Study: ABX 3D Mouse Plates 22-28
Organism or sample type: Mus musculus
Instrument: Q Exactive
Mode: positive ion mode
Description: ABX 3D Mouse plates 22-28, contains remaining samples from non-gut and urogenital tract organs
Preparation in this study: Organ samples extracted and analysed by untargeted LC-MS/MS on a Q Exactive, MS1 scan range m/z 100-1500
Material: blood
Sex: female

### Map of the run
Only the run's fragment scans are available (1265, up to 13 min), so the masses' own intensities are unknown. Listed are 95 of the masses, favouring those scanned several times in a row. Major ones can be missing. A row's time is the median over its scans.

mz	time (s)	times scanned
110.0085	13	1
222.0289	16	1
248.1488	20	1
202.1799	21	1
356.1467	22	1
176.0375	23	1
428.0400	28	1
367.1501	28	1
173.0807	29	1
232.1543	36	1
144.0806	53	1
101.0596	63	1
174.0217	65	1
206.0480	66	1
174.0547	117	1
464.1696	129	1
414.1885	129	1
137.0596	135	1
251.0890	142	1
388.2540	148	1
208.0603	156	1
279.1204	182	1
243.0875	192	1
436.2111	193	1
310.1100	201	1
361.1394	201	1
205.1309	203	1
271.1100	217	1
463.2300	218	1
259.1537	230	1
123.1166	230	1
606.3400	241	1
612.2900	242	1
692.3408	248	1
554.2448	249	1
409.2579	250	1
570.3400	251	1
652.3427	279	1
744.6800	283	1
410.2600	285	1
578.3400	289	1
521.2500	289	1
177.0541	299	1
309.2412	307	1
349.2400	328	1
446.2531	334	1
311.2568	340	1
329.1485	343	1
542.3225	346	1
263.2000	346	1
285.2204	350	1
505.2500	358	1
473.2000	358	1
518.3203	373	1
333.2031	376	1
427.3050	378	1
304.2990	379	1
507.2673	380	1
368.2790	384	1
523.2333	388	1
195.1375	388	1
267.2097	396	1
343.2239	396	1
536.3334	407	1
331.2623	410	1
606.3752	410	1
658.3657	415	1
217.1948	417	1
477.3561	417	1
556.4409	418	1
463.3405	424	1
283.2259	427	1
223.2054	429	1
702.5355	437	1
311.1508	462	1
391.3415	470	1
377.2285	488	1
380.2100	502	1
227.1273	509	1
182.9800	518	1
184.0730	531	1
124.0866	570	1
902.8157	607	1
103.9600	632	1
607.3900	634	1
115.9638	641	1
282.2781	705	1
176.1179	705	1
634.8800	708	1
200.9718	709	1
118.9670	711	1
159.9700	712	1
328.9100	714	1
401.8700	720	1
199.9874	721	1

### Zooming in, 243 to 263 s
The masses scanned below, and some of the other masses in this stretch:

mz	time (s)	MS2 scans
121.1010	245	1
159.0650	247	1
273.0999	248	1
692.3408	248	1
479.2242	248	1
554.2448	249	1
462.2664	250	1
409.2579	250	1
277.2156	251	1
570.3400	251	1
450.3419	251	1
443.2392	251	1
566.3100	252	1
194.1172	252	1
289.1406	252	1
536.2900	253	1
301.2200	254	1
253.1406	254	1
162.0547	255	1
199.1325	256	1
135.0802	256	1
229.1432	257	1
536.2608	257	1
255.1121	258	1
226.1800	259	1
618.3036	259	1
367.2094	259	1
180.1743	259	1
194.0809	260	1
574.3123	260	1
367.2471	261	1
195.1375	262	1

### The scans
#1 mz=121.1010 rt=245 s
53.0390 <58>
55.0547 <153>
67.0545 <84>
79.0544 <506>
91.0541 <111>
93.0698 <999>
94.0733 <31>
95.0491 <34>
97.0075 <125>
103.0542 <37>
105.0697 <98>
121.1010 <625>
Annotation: Composition C9H13+; not identified further. Confidence 1.00.
Peak assignments:
121.1010: C9H13+ (precursor)
105.0697: C8H9+ loss of CH4
93.0698: C7H9+ loss of C2H4
91.0541: C7H7+ loss of C2H6
79.0544: C6H7+ loss of C3H6
67.0545: C5H7+ loss of C4H6
55.0547: C4H7+ loss of C5H6
53.0390: C4H5+ loss of C5H8

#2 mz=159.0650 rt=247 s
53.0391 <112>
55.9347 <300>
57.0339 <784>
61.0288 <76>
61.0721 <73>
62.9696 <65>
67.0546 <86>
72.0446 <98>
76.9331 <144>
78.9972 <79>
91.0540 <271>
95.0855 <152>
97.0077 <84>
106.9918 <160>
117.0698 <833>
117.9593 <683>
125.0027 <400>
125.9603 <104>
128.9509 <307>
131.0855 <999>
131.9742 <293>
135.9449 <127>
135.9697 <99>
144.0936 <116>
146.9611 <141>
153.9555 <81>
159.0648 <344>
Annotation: Tentative composition C7H11O4+. A better scan would help confirm this.

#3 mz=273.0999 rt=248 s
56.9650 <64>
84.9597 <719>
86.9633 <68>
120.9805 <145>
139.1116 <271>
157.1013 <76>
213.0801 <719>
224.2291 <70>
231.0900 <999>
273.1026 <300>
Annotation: Reads as calcium adduct ion (CaC11H21O5+). Confidence 0.78.

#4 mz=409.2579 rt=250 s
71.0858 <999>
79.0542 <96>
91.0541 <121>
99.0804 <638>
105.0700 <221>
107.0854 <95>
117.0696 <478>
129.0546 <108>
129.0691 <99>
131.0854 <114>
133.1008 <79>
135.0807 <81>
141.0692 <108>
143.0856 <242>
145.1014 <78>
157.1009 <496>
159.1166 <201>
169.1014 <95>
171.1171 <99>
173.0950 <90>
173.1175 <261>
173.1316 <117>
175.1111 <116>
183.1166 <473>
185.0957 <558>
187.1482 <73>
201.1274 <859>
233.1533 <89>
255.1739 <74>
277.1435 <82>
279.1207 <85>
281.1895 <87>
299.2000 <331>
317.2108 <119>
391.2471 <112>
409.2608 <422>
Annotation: Composition C23H37O6+; not identified further. Confidence 1.00.
Peak assignments:
409.2608: C23H37O6+ (precursor)
391.2471: C23H35O5+ loss of H2O
317.2108: C20H29O3+ loss of C3H8O3
299.2000: C20H27O2+
281.1895: C20H25O+
277.1435: C16H21O4+
233.1533: C15H21O2+
201.1274: C14H17O+
187.1482: C14H19+
185.0957: C13H13O+
183.1166: C14H15+
175.1111: C12H15O+
173.1316: C13H17+
173.1175: C9H17O3+
173.0950: C12H13O+
171.1171: C13H15+
169.1014: C13H13+
159.1166: C12H15+
157.1009: C12H13+
145.1014: C11H13+
143.0856: C11H11+
141.0692: C11H9+
135.0807: C9H11O+
133.1008: C10H13+
131.0854: C10H11+
129.0691: C10H9+
129.0546: C6H9O3+
117.0696: C9H9+
107.0854: C8H11+
105.0700: C8H9+
99.0804: C6H11O+
91.0541: C7H7+
79.0542: C6H7+
71.0858: C5H11+

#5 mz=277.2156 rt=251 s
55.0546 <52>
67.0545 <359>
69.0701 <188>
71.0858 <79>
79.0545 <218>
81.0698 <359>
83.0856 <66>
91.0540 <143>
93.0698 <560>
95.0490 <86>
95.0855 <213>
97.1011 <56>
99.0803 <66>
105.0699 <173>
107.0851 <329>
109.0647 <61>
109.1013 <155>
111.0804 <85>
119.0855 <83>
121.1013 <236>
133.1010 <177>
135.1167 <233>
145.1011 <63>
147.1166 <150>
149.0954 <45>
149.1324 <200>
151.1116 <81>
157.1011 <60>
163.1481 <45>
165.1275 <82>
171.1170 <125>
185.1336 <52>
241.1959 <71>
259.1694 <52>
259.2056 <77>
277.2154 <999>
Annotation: Composition C18H29O2+; not identified further. Confidence 1.00.
Peak assignments:
277.2154: C18H29O2+ (precursor)
259.2056: C18H27O+ loss of H2O
241.1959: C18H25+ loss of 2 H2O
165.1275: C11H17O+
163.1481: C12H19+
151.1116: C10H15O+
149.1324: C11H17+
149.0954: C10H13O+
147.1166: C11H15+
145.1011: C11H13+
135.1167: C10H15+
133.1010: C10H13+
121.1013: C9H13+
119.0855: C9H11+
111.0804: C7H11O+
109.1013: C8H13+
109.0647: C7H9O+
107.0851: C8H11+
105.0699: C8H9+
99.0803: C6H11O+
97.1011: C7H13+
95.0855: C7H11+
95.0490: C6H7O+
93.0698: C7H9+
91.0540: C7H7+
83.0856: C6H11+
81.0698: C6H9+
79.0545: C6H7+
71.0858: C5H11+
69.0701: C5H9+
67.0545: C5H7+
55.0546: C4H7+

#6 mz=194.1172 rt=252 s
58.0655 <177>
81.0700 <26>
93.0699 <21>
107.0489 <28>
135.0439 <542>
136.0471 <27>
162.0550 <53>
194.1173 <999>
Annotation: Composition C11H16NO2+; not identified further. Confidence 1.00.
Peak assignments:
194.1173: C11H16NO2+ (precursor)
135.0439: C8H7O2+ loss of C3H9N
107.0489: C7H7O+ loss of C4H9NO
81.0700: C6H9+
58.0655: C3H8N+

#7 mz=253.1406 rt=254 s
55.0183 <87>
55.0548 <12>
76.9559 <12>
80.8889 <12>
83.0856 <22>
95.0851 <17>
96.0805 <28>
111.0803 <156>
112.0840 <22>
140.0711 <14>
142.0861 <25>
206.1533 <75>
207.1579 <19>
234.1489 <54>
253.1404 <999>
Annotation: Small ions: 111.0803 C7H11O+, 96.0805 C6H10N+, 95.0851 C7H11+, 83.0856 C6H11+, 55.0548 C4H7+, 55.0183 C3H3O+.

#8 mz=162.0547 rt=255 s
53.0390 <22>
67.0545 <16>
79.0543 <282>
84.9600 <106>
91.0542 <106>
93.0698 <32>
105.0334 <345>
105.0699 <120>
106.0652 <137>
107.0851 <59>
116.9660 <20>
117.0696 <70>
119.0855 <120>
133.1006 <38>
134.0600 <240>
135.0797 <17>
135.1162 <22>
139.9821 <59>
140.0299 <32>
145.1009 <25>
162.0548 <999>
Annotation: Composition C9H8NO2+; not identified further. Confidence 1.00.
Peak assignments:
162.0548: C9H8NO2+ (precursor)
134.0600: C8H8NO+ loss of CO
106.0652: C7H8N+ loss of C2O2
105.0334: C7H5O+ loss of C2H3NO
91.0542: C7H7+ loss of C2HNO2
79.0543: C6H7+ loss of C3HNO2
53.0390: C4H5+

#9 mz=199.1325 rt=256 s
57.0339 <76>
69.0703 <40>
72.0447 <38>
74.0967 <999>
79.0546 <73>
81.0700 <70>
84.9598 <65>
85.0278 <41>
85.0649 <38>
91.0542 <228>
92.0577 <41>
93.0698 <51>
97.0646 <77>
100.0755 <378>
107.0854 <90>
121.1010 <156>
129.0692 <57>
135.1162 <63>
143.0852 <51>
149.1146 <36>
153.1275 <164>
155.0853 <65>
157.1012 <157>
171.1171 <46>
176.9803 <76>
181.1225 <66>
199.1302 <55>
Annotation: Composition C11H19O3+; not identified further. Much of the strong signal is not assigned to this ion.

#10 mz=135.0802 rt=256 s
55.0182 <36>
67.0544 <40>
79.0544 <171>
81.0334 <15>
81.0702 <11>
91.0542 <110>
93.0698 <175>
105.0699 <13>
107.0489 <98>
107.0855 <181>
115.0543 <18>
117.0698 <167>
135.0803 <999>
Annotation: Composition C9H11O+; not identified further. Confidence 1.00.
Peak assignments:
135.0803: C9H11O+ (precursor)
117.0698: C9H9+ loss of H2O
107.0855: C8H11+ loss of CO
107.0489: C7H7O+ loss of C2H4
105.0699: C8H9+ loss of CH2O
93.0698: C7H9+ loss of C2H2O
91.0542: C7H7+ loss of C2H4O
81.0702: C6H9+ loss of C3H2O
81.0334: C5H5O+ loss of C4H6
79.0544: C6H7+ loss of C3H4O
67.0544: C5H7+ loss of C4H4O
55.0182: C3H3O+ loss of C6H8
Structure candidates for C9H12O2 [M+H-H2O]+, most likely first:
3a-hydroxy-5,6,7,7a-tetrahydro-4H-inden-1-one, O=C1C=CC2(O)CCCCC12, p=0.05
7-hydroxy-3a,4,5,6,7,7a-hexahydroinden-1-one, O=C1C=CC2CCCC(O)C12, p=0.03
3-(cyclohexen-1-yl)prop-2-enoic acid, O=C(O)C=CC1=CCCCC1, p=0.03
other, p=0.89

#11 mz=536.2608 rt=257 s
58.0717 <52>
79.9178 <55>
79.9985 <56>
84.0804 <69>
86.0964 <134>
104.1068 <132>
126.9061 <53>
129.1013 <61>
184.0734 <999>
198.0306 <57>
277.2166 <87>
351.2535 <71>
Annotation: Tentative composition C24H43NO10P+. Confidence 0.59.
Peak assignments:
351.2535: C21H35O4+
277.2166: C18H29O2+
198.0306: C8H9NO3P+
184.0734: C5H15NO4P+
104.1068: C5H14NO+
86.0964: C5H12N+
84.0804: C5H10N+

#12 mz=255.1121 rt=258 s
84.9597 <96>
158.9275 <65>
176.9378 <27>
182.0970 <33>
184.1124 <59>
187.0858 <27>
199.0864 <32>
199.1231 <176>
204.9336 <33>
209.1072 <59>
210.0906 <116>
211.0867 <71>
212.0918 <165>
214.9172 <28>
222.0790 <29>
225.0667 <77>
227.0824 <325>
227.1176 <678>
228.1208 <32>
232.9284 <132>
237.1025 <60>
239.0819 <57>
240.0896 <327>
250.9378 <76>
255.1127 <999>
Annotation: C15H15N2O2+; most likely C15H14N2O2 as [M+H]+. No structure assigned. Confidence 0.81.
Peak assignments:
255.1127: C15H15N2O2+ (precursor)
240.0896: C14H12N2O2+•
239.0819: C14H11N2O2+ loss of CH4
237.1025: C15H13N2O+ loss of H2O
227.1176: C14H15N2O+ loss of CO
211.0867: C13H11N2O+ loss of C2H4O
210.0906: C14H12NO+ loss of CH3NO
209.1072: C14H13N2+ loss of CH2O2
199.1231: C13H15N2+ loss of C2O2
199.0864: C12H11N2O+ loss of C3H4O
184.1124: C13H14N+ loss of C2HNO2
182.0970: C13H12N+ loss of C2H3NO2

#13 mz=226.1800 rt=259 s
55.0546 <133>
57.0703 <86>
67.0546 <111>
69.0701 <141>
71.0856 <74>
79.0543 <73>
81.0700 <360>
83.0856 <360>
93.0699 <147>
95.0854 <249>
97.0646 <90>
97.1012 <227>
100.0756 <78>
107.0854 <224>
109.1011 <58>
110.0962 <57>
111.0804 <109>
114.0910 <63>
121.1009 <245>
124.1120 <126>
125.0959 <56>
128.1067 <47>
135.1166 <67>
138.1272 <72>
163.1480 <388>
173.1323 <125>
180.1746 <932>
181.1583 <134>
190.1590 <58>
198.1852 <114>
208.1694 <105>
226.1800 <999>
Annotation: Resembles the [M+H-H2O]+ spectrum of FA 13:1;O2 (m/z 227.1642); the precursor differs by +HN -O. That gives C13H24NO2+. Probably O replaced by NH (such as acid to amide); the site is not known. The scaffold is a hypothesis.
Peak assignments:
226.1800: C13H24NO2+ (precursor)
181.1583: C12H21O+ loss of CH3NO
180.1746: C12H22N+ loss of CH2O2
163.1480: C12H19+ loss of CH5NO2
138.1272: C9H16N+ loss of C4H8O2
135.1166: C10H15+ loss of C3H9NO2
128.1067: C7H14NO+ loss of C6H10O
125.0959: C8H13O+
124.1120: C8H14N+
121.1009: C9H13+
114.0910: C6H12NO+
111.0804: C7H11O+
110.0962: C7H12N+
109.1011: C8H13+
107.0854: C8H11+
100.0756: C5H10NO+
97.1012: C7H13+
97.0646: C6H9O+
95.0854: C7H11+
93.0699: C7H9+
83.0856: C6H11+
81.0700: C6H9+
79.0543: C6H7+
71.0856: C5H11+
69.0701: C5H9+
67.0546: C5H7+
57.0703: C4H9+
55.0546: C4H7+

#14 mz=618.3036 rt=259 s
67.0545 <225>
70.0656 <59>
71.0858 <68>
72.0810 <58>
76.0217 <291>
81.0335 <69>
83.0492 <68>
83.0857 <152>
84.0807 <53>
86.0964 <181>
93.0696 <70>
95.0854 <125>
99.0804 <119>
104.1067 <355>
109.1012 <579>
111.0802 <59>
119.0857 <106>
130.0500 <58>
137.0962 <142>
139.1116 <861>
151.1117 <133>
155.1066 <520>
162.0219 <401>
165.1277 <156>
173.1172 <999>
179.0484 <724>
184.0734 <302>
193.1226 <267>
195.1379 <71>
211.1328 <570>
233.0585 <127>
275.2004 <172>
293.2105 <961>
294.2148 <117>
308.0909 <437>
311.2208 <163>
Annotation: Tentative formulas, best first: C28H48N3O10S+ 0.17; C36H44NO8+ 0.10. Small ions: 173.1172 C9H17O3+, 165.1277 C11H17O+, 155.1066 C9H15O2+, 151.1117 C10H15O+, 139.1116 C9H15O+, 137.0962 C9H13O+, 130.0500 C5H8NO3+, 119.0857 C9H11+, 111.0802 C7H11O+, 109.1012 C8H13+, 104.1067 C5H14NO+, 99.0804 C6H11O+, 95.0854 C7H11+, 93.0696 C7H9+, 86.0964 C5H12N+, 84.0807 C5H10N+, 83.0857 C6H11+, 83.0492 C5H7O+, 81.0335 C5H5O+, 72.0810 C4H10N+, 71.0858 C5H11+, 70.0656 C4H8N+, 67.0545 C5H7+.

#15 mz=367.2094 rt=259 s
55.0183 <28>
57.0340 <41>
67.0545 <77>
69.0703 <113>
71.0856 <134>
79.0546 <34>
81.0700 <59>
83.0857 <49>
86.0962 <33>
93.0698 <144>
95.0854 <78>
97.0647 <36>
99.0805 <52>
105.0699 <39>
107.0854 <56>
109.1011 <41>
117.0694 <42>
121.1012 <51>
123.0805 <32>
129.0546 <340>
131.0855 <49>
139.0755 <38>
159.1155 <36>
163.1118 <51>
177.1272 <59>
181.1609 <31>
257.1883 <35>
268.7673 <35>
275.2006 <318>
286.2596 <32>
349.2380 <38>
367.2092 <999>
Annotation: Tentative composition C20H31O6+. Another ion of the same compound would help confirm this. Confidence 0.56.
Peak assignments:
367.2092: C20H31O6+ (precursor)
275.2006: C18H27O2+ loss of C2H4O4
177.1272: C12H17O+
163.1118: C11H15O+
139.0755: C8H11O2+
131.0855: C10H11+
129.0546: C6H9O3+
123.0805: C8H11O+
121.1012: C9H13+
117.0694: C9H9+
109.1011: C8H13+
107.0854: C8H11+
105.0699: C8H9+
99.0805: C6H11O+
97.0647: C6H9O+
95.0854: C7H11+
93.0698: C7H9+
83.0857: C6H11+
81.0700: C6H9+
79.0546: C6H7+
71.0856: C5H11+
69.0703: C5H9+
67.0545: C5H7+
57.0340: C3H5O+
55.0183: C3H3O+

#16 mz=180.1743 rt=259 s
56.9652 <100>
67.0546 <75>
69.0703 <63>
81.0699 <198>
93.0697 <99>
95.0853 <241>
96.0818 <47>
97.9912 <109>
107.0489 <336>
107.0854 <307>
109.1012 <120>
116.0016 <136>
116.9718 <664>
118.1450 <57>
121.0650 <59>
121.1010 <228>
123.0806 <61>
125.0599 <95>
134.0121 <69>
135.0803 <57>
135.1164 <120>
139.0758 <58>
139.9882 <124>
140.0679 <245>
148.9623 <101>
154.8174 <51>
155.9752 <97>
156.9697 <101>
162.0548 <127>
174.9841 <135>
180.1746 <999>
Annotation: Tentative composition C12H22N+. May be an in-source fragment.

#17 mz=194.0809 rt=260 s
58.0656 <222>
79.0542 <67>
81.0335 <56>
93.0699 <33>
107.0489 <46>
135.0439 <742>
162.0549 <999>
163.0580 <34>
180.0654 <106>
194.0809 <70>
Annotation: C10H12NO3+; most likely C10H11NO3 as [M+H]+. No structure assigned. Confidence 0.82.
Peak assignments:
194.0809: C10H12NO3+ (precursor)
180.0654: C9H10NO3+ loss of CH2
162.0549: C9H8NO2+ loss of CH4O
135.0439: C8H7O2+ loss of C2H5NO
107.0489: C7H7O+ loss of C3H5NO2
81.0335: C5H5O+
79.0542: C6H7+
58.0656: C3H8N+

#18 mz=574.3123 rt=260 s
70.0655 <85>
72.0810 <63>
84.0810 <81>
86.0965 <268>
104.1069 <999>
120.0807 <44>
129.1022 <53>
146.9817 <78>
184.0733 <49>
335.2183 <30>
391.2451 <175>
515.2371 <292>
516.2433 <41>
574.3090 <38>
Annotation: Tentatively the lipid LPC 18:2;O2 (C26H50NO9P, [M+Na]+). Confidence 0.78.
Peak assignments:
574.3090: C26H50NNaO9P+ (precursor)
515.2371: C23H41NaO9P+ loss of C3H9N
391.2451: C21H36NaO5+
146.9817: C2H5NaO4P+
120.0807: C8H10N+
104.1069: C5H14NO+
86.0965: C5H12N+
84.0810: C5H10N+
72.0810: C4H10N+
70.0655: C4H8N+

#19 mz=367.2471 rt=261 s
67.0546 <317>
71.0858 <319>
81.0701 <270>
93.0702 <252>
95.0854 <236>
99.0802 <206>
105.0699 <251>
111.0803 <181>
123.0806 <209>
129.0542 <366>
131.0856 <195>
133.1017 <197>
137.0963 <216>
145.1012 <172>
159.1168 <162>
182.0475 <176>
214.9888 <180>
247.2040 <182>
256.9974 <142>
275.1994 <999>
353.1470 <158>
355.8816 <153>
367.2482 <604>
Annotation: Tentatively the lipid MG 18:4;O (C21H34O5, [M+H]+). Confidence 0.57.
Peak assignments:
367.2482: C21H35O5+ (precursor)
275.1994: C18H27O2+ loss of C3H8O3
159.1168: C12H15+
145.1012: C11H13+
137.0963: C9H13O+
133.1017: C10H13+
131.0856: C10H11+
129.0542: C6H9O3+
123.0806: C8H11O+
111.0803: C7H11O+
105.0699: C8H9+
99.0802: C6H11O+
95.0854: C7H11+
93.0702: C7H9+
81.0701: C6H9+
71.0858: C5H11+
67.0546: C5H7+

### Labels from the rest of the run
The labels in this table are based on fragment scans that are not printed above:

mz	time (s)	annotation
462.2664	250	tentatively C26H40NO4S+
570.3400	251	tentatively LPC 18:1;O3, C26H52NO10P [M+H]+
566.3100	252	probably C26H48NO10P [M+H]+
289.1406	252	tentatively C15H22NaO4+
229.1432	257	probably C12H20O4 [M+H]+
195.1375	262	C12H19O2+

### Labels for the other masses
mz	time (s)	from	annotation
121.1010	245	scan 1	C9H13+
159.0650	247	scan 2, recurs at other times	tentatively C7H11O4+ (perhaps background, or a peak's tail)
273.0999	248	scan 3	probably a calcium adduct ion
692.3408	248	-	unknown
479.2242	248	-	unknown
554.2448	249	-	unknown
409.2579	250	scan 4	C23H37O6+
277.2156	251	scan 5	C18H29O2+
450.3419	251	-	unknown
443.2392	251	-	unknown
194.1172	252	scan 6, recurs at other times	C11H16NO2+ (perhaps background, or a peak's tail)
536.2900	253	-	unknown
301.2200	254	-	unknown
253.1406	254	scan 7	unknown
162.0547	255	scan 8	C9H8NO2+
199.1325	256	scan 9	probably C11H19O3+ (the spectrum may be mixed)
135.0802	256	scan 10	C9H11O+
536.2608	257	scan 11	tentatively C24H43NO10P+
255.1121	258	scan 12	probably C15H14N2O2 [M+H]+
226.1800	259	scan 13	C13H24NO2+
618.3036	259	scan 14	unknown
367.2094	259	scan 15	tentatively C20H31O6+
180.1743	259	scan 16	tentatively C12H22N+
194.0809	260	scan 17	probably C10H11NO3 [M+H]+
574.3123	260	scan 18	tentatively LPC 18:2;O2, C26H50NO9P [M+Na]+
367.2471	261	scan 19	tentatively MG 18:4;O, C21H34O5 [M+H]+